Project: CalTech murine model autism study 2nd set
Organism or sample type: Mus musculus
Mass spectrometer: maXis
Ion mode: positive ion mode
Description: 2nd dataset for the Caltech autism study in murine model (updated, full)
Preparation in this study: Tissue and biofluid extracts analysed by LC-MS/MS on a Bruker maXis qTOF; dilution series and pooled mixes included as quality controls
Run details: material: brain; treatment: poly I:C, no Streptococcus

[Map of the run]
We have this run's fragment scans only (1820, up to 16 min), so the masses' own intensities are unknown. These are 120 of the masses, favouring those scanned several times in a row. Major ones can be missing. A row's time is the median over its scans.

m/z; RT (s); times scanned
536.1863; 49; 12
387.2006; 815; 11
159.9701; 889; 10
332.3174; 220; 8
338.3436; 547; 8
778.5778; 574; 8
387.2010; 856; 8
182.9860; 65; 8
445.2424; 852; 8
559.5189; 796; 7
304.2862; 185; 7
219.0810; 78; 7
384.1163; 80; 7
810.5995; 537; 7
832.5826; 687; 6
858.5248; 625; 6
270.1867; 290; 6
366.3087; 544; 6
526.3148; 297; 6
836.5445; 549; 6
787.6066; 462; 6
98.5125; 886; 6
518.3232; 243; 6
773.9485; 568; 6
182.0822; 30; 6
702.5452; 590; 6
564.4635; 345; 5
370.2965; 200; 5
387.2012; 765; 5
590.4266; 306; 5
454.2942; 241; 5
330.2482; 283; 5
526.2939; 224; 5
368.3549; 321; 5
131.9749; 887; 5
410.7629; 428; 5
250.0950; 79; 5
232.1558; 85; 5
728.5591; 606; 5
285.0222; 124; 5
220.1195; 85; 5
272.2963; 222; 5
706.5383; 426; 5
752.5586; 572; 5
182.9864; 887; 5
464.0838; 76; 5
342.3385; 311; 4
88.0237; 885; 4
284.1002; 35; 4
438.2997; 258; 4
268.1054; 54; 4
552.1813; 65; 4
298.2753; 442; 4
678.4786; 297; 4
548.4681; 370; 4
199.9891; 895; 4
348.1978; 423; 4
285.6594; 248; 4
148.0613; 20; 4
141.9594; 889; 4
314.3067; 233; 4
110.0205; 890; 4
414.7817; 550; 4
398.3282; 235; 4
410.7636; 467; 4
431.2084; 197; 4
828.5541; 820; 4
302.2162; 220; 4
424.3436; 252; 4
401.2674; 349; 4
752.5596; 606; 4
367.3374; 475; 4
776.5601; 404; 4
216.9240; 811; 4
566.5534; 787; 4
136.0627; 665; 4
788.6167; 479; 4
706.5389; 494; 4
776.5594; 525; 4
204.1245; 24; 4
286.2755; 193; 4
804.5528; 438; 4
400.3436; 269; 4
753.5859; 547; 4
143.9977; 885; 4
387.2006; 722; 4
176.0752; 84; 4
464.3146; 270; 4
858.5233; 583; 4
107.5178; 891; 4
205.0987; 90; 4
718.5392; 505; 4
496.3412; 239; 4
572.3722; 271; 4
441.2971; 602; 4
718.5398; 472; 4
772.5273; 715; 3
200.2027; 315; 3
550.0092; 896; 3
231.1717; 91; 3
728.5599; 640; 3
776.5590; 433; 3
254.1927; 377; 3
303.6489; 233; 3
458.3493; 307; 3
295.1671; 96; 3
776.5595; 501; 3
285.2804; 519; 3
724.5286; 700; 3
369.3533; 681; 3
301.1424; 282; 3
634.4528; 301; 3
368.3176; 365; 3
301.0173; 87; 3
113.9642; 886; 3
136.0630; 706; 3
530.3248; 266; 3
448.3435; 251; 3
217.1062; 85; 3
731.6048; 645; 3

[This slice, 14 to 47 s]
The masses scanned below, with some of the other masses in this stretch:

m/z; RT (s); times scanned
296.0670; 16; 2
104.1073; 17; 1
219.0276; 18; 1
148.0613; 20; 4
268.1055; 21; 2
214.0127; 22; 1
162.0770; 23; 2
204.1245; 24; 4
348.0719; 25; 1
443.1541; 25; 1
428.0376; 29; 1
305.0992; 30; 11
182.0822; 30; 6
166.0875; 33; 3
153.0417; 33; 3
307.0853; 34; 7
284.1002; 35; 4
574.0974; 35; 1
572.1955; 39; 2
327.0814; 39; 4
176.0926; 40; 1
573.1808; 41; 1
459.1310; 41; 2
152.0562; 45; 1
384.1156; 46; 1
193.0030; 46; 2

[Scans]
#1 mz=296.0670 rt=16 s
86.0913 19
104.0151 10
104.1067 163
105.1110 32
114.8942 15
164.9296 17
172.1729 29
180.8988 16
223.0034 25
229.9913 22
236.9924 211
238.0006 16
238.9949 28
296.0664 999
Likely Glycero-3-phosphocholine, C[N+](C)(C)CCOP(=O)([O-])OCC(O)CO (C8H20NO6P, [M+K]+). (p = 0.89). Likely class: Glycerophospholipids. A better scan would help confirm this.
Possible structures for C8H20NO6P [M+K]+ (probability):
  Glycero-3-phosphocholine, C[N+](C)(C)CCOP(=O)([O-])OCC(O)CO: 0.89
  none of these: 0.11
Annotated peaks:
  m/z 104.1067 C5H14NO+ choline
  m/z 236.9924 C5H11KO6P+ loss of C3H9N
  m/z 296.0664 C8H20KNO6P+ (precursor)

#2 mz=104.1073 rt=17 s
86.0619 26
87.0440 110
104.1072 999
Tentative composition C5H14NO+. Possibly formed in the source.

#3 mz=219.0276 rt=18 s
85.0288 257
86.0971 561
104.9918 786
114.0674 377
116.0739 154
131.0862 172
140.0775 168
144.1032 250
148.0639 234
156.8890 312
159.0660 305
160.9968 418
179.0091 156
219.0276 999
Small ions: 85.0288 C4H5O2+.

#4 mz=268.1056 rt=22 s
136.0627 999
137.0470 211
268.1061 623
Likely Adenosine, Nc1ncnc2c1ncn2C1OC(CO)C(O)C1O (C10H13N5O4, [M+H]+). (p = 0.84).
Possible structures for C10H13N5O4 [M+H]+ (probability):
  Adenosine, Nc1ncnc2c1ncn2C1OC(CO)C(O)C1O: 0.84
  none of these: 0.16
Annotated peaks:
  m/z 136.0627 C5H6N5+ protonated adenine
  m/z 137.0470 C5H5N4O+
  m/z 268.1061 C10H14N5O4+ (precursor)

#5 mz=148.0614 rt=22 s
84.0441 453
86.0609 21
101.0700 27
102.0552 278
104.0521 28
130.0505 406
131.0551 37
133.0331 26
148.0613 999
glutamic acid, NC(CCC(=O)O)C(=O)O; C5H9NO4, [M+H]+. No standard was run. (p = 0.91).
Possible structures for C5H9NO4 [M+H]+ (probability):
  glutamic acid, NC(CCC(=O)O)C(=O)O: 0.91
  none of these: 0.09
Annotated peaks:
  m/z 84.0441 C4H6NO+ loss of CH2O2 + H2O
  m/z 86.0609 C4H8NO+ loss of CH2O3
  m/z 102.0552 C4H8NO2+ loss of CH2O2
  m/z 130.0505 C5H8NO3+ loss of H2O
  m/z 148.0613 C5H10NO4+ (precursor)

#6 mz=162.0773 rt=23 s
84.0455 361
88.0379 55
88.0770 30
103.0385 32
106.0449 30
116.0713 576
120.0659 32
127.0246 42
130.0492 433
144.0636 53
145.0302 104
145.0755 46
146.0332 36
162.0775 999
C6H12NO4+; most likely C6H11NO4 as [M+H]+. No structure assigned. (p = 0.96). Likely class: Carboxylic acids and derivatives.
Annotated peaks:
  m/z 84.0455 C4H6NO+ loss of C2H6O3
  m/z 88.0770 C4H10NO+ loss of C2H2O3
  m/z 103.0385 C4H7O3+ loss of C2H5NO
  m/z 116.0713 C5H10NO2+ loss of CH2O2
  m/z 120.0659 C4H10NO3+ loss of C2H2O
  m/z 130.0492 C5H8NO3+ loss of CH4O
  m/z 162.0775 C6H12NO4+ (precursor)

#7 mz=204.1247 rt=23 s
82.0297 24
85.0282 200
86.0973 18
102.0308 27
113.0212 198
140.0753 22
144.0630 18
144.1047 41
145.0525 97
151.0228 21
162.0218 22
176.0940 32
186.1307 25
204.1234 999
Composition C9H18NO4+; not identified further. A better scan would help confirm this.

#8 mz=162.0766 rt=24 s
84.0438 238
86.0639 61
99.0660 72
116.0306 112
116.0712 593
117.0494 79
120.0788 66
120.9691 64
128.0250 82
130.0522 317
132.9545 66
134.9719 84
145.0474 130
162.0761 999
Composition C6H12NO4+; not identified further. A better scan would help confirm this.

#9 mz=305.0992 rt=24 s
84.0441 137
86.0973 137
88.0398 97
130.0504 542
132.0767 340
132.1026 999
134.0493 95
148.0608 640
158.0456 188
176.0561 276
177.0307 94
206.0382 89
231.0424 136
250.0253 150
Likely spaglumic acid, CC(=O)NC(CC(=O)O)C(=O)NC(CCC(=O)O)C(=O)O or a close isomer (C11H16N2O8, [M+H]+). (p = 0.70).
Possible structures for C11H16N2O8 [M+H]+ (probability):
  spaglumic acid, CC(=O)NC(CC(=O)O)C(=O)NC(CCC(=O)O)C(=O)O: 0.22
  CC(=O)NC(CC(=O)NC(CCC(=O)O)C(=O)O)C(=O)O: 0.13
  CC(=O)OC(=O)C(N)CCC(=O)OC(=O)C(N)CC(=O)O: 0.04
  none of these: 0.61
Annotated peaks:
  m/z 84.0441 C4H6NO+
  m/z 86.0973 C5H12N+
  m/z 88.0398 C3H6NO2+
  m/z 130.0504 C5H8NO3+
  m/z 132.1026 C6H14NO2+
  m/z 148.0608 C5H10NO4+
  m/z 158.0456 C6H8NO4+
  m/z 176.0561 C6H10NO5+
  m/z 177.0307 C8H5N2O3+

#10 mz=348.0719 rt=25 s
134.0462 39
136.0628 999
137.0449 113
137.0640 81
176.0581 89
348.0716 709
[M+H]+ of C10H14N5O7P: adenosine 5'-monophosphate, Nc1ncnc2c1ncn2C1OC(COP(=O)(O)O)C(O)C1O, or an isomer much like it. (p = 0.93).
Possible structures for C10H14N5O7P [M+H]+ (probability):
  adenosine 5'-monophosphate, Nc1ncnc2c1ncn2C1OC(COP(=O)(O)O)C(O)C1O: 0.38
  2'-Adenylic acid, Nc1ncnc2c1ncn2C1OC(CO)C(O)C1OP(=O)(O)O: 0.06
  3'-AMP, Nc1ncnc2c1ncn2C1OC(CO)C(OP(=O)(O)O)C1O: 0.05
  Nc1ncnc2c1ncn2C1(O)OCC(OCP(=O)(O)O)C1O: 0.04
  7-(5-O-phosphono-ribofuranosyl)-7H-purin-2-amine, N=c1nc2ncn(C3OC(COP(=O)(O)O)C(O)C3O)c2c[nH]1: 0.04
  none of these: 0.43
Annotated peaks:
  m/z 136.0628 C5H6N5+
  m/z 348.0716 C10H15N5O7P+ (precursor)

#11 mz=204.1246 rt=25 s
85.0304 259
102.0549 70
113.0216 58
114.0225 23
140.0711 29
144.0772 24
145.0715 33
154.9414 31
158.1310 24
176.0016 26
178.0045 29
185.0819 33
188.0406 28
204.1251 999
Composition C9H18NO4+; not identified further. A better scan would help confirm this.

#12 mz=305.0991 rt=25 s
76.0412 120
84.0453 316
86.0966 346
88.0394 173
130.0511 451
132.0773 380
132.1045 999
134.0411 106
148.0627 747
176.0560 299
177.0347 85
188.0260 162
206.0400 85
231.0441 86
Composition C11H17N2O8+; not identified further. (p = 0.91).
Annotated peaks:
  m/z 84.0453 C4H6NO+
  m/z 86.0966 C5H12N+
  m/z 88.0394 C3H6NO2+
  m/z 130.0511 C5H8NO3+
  m/z 148.0627 C8H8N2O+•
  m/z 176.0560 C6H10NO5+

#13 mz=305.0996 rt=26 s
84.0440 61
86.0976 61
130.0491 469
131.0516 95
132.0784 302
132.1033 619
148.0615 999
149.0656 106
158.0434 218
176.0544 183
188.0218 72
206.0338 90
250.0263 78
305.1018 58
Likely spaglumic acid, CC(=O)NC(CC(=O)O)C(=O)NC(CCC(=O)O)C(=O)O or a close isomer (C11H16N2O8, [M+H]+). (p = 0.70).
Possible structures for C11H16N2O8 [M+H]+ (probability):
  spaglumic acid, CC(=O)NC(CC(=O)O)C(=O)NC(CCC(=O)O)C(=O)O: 0.22
  CC(=O)NC(CC(=O)NC(CCC(=O)O)C(=O)O)C(=O)O: 0.13
  CC(=O)OC(=O)C(N)CCC(=O)OC(=O)C(N)CC(=O)O: 0.04
  none of these: 0.61
Annotated peaks:
  m/z 84.0440 C4H6NO+
  m/z 86.0976 C5H12N+
  m/z 132.1033 C6H14NO2+
  m/z 148.0615 C5H10NO4+
  m/z 305.1018 C11H17N2O8+ (precursor)

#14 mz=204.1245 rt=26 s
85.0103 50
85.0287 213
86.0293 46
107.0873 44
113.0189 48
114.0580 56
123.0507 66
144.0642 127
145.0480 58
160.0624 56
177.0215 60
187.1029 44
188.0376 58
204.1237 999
Composition C9H18NO4+; not identified further. A better scan would help confirm this.

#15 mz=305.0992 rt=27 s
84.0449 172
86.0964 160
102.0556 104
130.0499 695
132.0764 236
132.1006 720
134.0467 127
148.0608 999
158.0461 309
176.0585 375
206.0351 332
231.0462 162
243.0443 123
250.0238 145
Likely spaglumic acid, CC(=O)NC(CC(=O)O)C(=O)NC(CCC(=O)O)C(=O)O or a close isomer (C11H16N2O8, [M+H]+). (p = 0.70).
Possible structures for C11H16N2O8 [M+H]+ (probability):
  spaglumic acid, CC(=O)NC(CC(=O)O)C(=O)NC(CCC(=O)O)C(=O)O: 0.22
  CC(=O)NC(CC(=O)NC(CCC(=O)O)C(=O)O)C(=O)O: 0.13
  CC(=O)OC(=O)C(N)CCC(=O)OC(=O)C(N)CC(=O)O: 0.04
  none of these: 0.61
Annotated peaks:
  m/z 84.0449 C4H6NO+
  m/z 86.0964 C5H12N+
  m/z 102.0556 C4H8NO2+
  m/z 130.0499 C5H8NO3+
  m/z 148.0608 C5H10NO4+
  m/z 158.0461 C6H8NO4+
  m/z 176.0585 C9H8N2O2+•

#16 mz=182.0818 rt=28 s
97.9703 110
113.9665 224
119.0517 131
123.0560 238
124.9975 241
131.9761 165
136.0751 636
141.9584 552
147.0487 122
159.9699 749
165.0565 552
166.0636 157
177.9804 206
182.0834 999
Composition C9H12NO3+; not identified further. Some main peaks are unassigned, so the spectrum may be mixed.

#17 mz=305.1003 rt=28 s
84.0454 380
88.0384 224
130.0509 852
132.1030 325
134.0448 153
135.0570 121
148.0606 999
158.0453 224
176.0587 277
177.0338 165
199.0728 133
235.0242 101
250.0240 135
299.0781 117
Tentatively spaglumic acid, CC(=O)NC(CC(=O)O)C(=O)NC(CCC(=O)O)C(=O)O or a related isomer (C11H16N2O8, [M+H]+). (p = 0.68).
Possible structures for C11H16N2O8 [M+H]+ (probability):
  spaglumic acid, CC(=O)NC(CC(=O)O)C(=O)NC(CCC(=O)O)C(=O)O: 0.21
  CC(=O)NC(CC(=O)NC(CCC(=O)O)C(=O)O)C(=O)O: 0.13
  CC(=O)OC(=O)C(N)CCC(=O)OC(=O)C(N)CC(=O)O: 0.04
  none of these: 0.62
Annotated peaks:
  m/z 84.0454 C4H6NO+
  m/z 130.0509 C5H8NO3+
  m/z 132.1030 C6H14NO2+
  m/z 134.0448 C4H8NO4+
  m/z 135.0570 C7H7N2O+
  m/z 148.0606 C5H10NO4+
  m/z 158.0453 C6H8NO4+
  m/z 176.0587 C9H8N2O2+•
  m/z 199.0728 C8H11N2O4+

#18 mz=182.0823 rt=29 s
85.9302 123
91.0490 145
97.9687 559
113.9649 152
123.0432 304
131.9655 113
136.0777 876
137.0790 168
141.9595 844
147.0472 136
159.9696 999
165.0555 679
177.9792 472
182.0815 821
Composition C9H12NO3+; not identified further. A better scan would help confirm this. Some main peaks are unassigned, so the spectrum may be mixed.

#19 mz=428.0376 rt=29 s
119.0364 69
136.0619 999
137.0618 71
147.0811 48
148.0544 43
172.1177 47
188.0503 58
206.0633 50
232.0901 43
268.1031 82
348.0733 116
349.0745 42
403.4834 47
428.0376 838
Tentatively Adenosine 5'-diphosphate, Nc1ncnc2c1ncn2C1OC(COP(=O)(O)OP(=O)(O)O)C(O)C1O (C10H15N5O10P2, [M+H]+). (p = 0.69).
Possible structures for C10H15N5O10P2 [M+H]+ (probability):
  Adenosine 5'-diphosphate, Nc1ncnc2c1ncn2C1OC(COP(=O)(O)OP(=O)(O)O)C(O)C1O: 0.69
  Nc1ncnc2c1ncn2C1OC(COP(=O)(O)O)C(O)(P(=O)(O)O)C1O: 0.08
  Nc1ncnc2c1ncn2C1(P(=O)(O)OP(=O)(O)O)OC(CO)C(O)C1O: 0.04
  Adenosine 3',5'-diphosphate, Nc1ncnc2c1ncn2C1OC(COP(=O)(O)O)C(OP(=O)(O)O)C1O: 0.04
  none of these: 0.15
Annotated peaks:
  m/z 348.0733 C10H15N5O7P+ loss of HPO3
  m/z 428.0376 C10H16N5O10P2+ (precursor)

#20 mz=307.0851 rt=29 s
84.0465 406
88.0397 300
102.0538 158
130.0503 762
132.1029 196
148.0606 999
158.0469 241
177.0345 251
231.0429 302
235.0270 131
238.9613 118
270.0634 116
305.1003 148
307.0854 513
Small ions: 88.0397 C3H6NO2+.

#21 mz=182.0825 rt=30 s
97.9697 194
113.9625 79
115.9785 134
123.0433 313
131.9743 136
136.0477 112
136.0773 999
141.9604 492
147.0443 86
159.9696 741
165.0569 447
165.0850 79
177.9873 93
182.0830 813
Tyrosine, NC(Cc1ccc(O)cc1)C(=O)O; C9H11NO3, [M+H]+. No standard was run.

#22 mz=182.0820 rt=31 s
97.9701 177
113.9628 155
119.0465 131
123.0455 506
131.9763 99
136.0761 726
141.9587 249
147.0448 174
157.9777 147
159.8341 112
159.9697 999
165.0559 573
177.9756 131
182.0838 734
Mass differences fit NH3 to 165.0559, H2O + NH3 to 147.0448, CH2O2 to 136.0761. Small ions: 123.0455 C7H7O2+.

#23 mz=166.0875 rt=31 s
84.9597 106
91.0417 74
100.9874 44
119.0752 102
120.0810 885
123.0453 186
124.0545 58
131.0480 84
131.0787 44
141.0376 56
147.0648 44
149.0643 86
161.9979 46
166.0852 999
Formula candidates: C9H12NO2+, score 0.81. If right, neutral C9H11NO2, [M+H]+. Assuming C9H12NO2+: assigned product ions: 123.0453 C7H7O2+, 120.0810 C8H10N+.

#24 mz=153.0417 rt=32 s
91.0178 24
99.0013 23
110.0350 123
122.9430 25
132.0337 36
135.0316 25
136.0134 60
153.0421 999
Tentatively Oxypurinol, O=c1nc2[nH][nH]cc-2c(=O)[nH]1 (C5H4N4O2, [M+H]+). (p = 0.61).
Possible structures for C5H4N4O2 [M+H]+ (probability):
  Oxypurinol, O=c1nc2[nH][nH]cc-2c(=O)[nH]1: 0.61
  none of these: 0.39
Annotated peaks:
  m/z 91.0178 C4HN3+•
  m/z 110.0350 C4H4N3O+ loss of HNCO
  m/z 135.0316 C5H3N4O+ loss of H2O
  m/z 153.0421 C5H5N4O2+ (precursor)

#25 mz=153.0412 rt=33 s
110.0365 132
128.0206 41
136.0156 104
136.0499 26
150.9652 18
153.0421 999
C5H5N4O2+; most likely C5H4N4O2 as [M+H]+. No structure assigned. (p = 0.98).
Possible structures for C5H4N4O2 [M+H]+ (probability):
  Oxypurinol, O=c1nc2[nH][nH]cc-2c(=O)[nH]1: 0.48
  none of these: 0.52
Annotated peaks:
  m/z 110.0365 C4H4N3O+ loss of HNCO
  m/z 153.0421 C5H5N4O2+ (precursor)

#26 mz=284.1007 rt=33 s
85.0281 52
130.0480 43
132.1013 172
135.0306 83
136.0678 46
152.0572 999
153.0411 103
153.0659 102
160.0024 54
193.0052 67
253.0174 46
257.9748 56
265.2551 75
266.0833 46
C10H14N5O5+; most likely C10H13N5O5 as [M+H]+. No structure assigned. (p = 0.84).
Annotated peaks:
  m/z 85.0281 C4H5O2+
  m/z 135.0306 C5H3N4O+
  m/z 152.0572 C5H6N5O+
  m/z 153.0411 C5H5N4O2+
  m/z 153.0659 C7H9N2O2+

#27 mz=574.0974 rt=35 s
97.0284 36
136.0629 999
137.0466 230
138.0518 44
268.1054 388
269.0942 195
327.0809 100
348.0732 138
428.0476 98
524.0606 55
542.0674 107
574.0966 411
C16H26N5O14P2+; most likely C16H25N5O14P2 as [M+H]+. No structure assigned. (p = 0.87).
Annotated peaks:
  m/z 137.0466 C5H5N4O+
  m/z 524.0606 C15H20N5O12P2+
  m/z 542.0674 C15H22N5O13P2+ loss of CH4O
  m/z 574.0966 C16H26N5O14P2+ (precursor)

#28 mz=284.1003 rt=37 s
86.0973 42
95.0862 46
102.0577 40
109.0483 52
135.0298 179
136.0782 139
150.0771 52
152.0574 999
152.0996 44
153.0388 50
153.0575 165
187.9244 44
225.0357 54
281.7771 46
C10H14N5O5+; most likely C10H13N5O5 as [M+H]+. No structure assigned. A better scan would help confirm this. (p = 0.80).
Annotated peaks:
  m/z 95.0862 C7H11+
  m/z 152.0574 C5H6N5O+

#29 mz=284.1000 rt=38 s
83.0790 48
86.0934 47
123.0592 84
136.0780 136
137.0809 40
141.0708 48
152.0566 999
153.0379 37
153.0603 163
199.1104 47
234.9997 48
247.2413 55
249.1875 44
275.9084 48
C10H14N5O5+; most likely C10H13N5O5 as [M+H]+. No structure assigned. A better scan would help confirm this. (p = 0.91).
Possible structures for C10H13N5O5 [M+H]+ (probability):
  Guanosine, Nc1nc2c(ncn2C2OC(CO)C(O)C2O)c(=O)[nH]1: 0.09
  Nc1[nH]c(=O)nc2c1ncn2C1(O)C(O)COC1CO: 0.03
  none of these: 0.88

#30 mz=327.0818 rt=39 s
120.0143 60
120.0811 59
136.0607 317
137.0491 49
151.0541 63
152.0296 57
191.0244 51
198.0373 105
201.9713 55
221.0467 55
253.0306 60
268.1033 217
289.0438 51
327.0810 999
Tentative composition C11H16N2NaO8+. This ion alone may not settle the call.

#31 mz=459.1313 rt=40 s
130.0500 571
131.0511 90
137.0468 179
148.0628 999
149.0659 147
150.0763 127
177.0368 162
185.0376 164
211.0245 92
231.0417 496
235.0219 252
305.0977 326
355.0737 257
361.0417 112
Likely metal adduct ion. (p = 0.52)

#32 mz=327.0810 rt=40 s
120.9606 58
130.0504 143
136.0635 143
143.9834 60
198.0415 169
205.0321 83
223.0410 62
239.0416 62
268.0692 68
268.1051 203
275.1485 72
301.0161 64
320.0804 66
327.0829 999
Tentative composition C11H16N2NaO8+. This ion alone may not settle the call.

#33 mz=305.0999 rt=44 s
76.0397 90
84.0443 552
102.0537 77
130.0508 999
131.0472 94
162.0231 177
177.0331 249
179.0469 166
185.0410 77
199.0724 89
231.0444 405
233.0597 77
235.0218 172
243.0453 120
C11H17N2O8+; most likely C11H16N2O8 as [M+H]+. No structure assigned. (p = 0.88).
Possible structures for C11H16N2O8 [M+H]+ (probability):
  spaglumic acid, CC(=O)NC(CC(=O)O)C(=O)NC(CCC(=O)O)C(=O)O: 0.13
  CC(=O)NC(CC(=O)NC(CCC(=O)O)C(=O)O)C(=O)O: 0.08
  none of these: 0.79
Annotated peaks:
  m/z 76.0397 C2H6NO2+
  m/z 84.0443 C4H6NO+
  m/z 130.0508 C5H8NO3+
  m/z 179.0469 C8H7N2O3+
  m/z 185.0410 C3H9N2O7+
  m/z 199.0724 C8H11N2O4+
  m/z 235.0218 C6H7N2O8+ loss of C5H10

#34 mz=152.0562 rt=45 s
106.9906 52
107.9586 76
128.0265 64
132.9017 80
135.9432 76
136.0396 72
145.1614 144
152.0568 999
Tentative composition C5H6N5O+. A better scan would help confirm this.

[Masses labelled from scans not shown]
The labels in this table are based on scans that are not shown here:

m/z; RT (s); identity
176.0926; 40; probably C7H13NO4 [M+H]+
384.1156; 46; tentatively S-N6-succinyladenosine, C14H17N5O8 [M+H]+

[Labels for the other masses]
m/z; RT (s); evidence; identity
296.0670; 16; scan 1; likely Glycero-3-phosphocholine, C8H20NO6P [M+K]+
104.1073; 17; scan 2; tentatively C5H14NO+
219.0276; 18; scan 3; no label
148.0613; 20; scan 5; glutamic acid, C5H9NO4 [M+H]+
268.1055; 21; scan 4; likely Adenosine, C10H13N5O4 [M+H]+
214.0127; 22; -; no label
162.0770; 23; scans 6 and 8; probably C6H11NO4 [M+H]+
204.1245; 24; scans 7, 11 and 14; probably C9H18NO4+
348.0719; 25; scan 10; adenosine 5'-monophosphate or an isomer, C10H14N5O7P [M+H]+
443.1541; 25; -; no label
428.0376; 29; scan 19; tentatively Adenosine 5'-diphosphate, C10H15N5O10P2 [M+H]+
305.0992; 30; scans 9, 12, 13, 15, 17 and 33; likely spaglumic acid or an isomer, C11H16N2O8 [M+H]+
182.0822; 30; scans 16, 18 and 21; likely Tyrosine, C9H11NO3 [M+H]+
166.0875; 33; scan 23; no label
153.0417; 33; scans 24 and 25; tentatively Oxypurinol, C5H4N4O2 [M+H]+
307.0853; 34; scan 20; no label
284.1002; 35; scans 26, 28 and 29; probably C10H13N5O5 [M+H]+
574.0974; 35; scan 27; probably C16H25N5O14P2 [M+H]+
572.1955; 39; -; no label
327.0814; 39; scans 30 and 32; tentatively C11H16N2NaO8+
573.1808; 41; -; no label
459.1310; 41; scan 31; probably a metal adduct ion
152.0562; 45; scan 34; tentatively C5H6N5O+
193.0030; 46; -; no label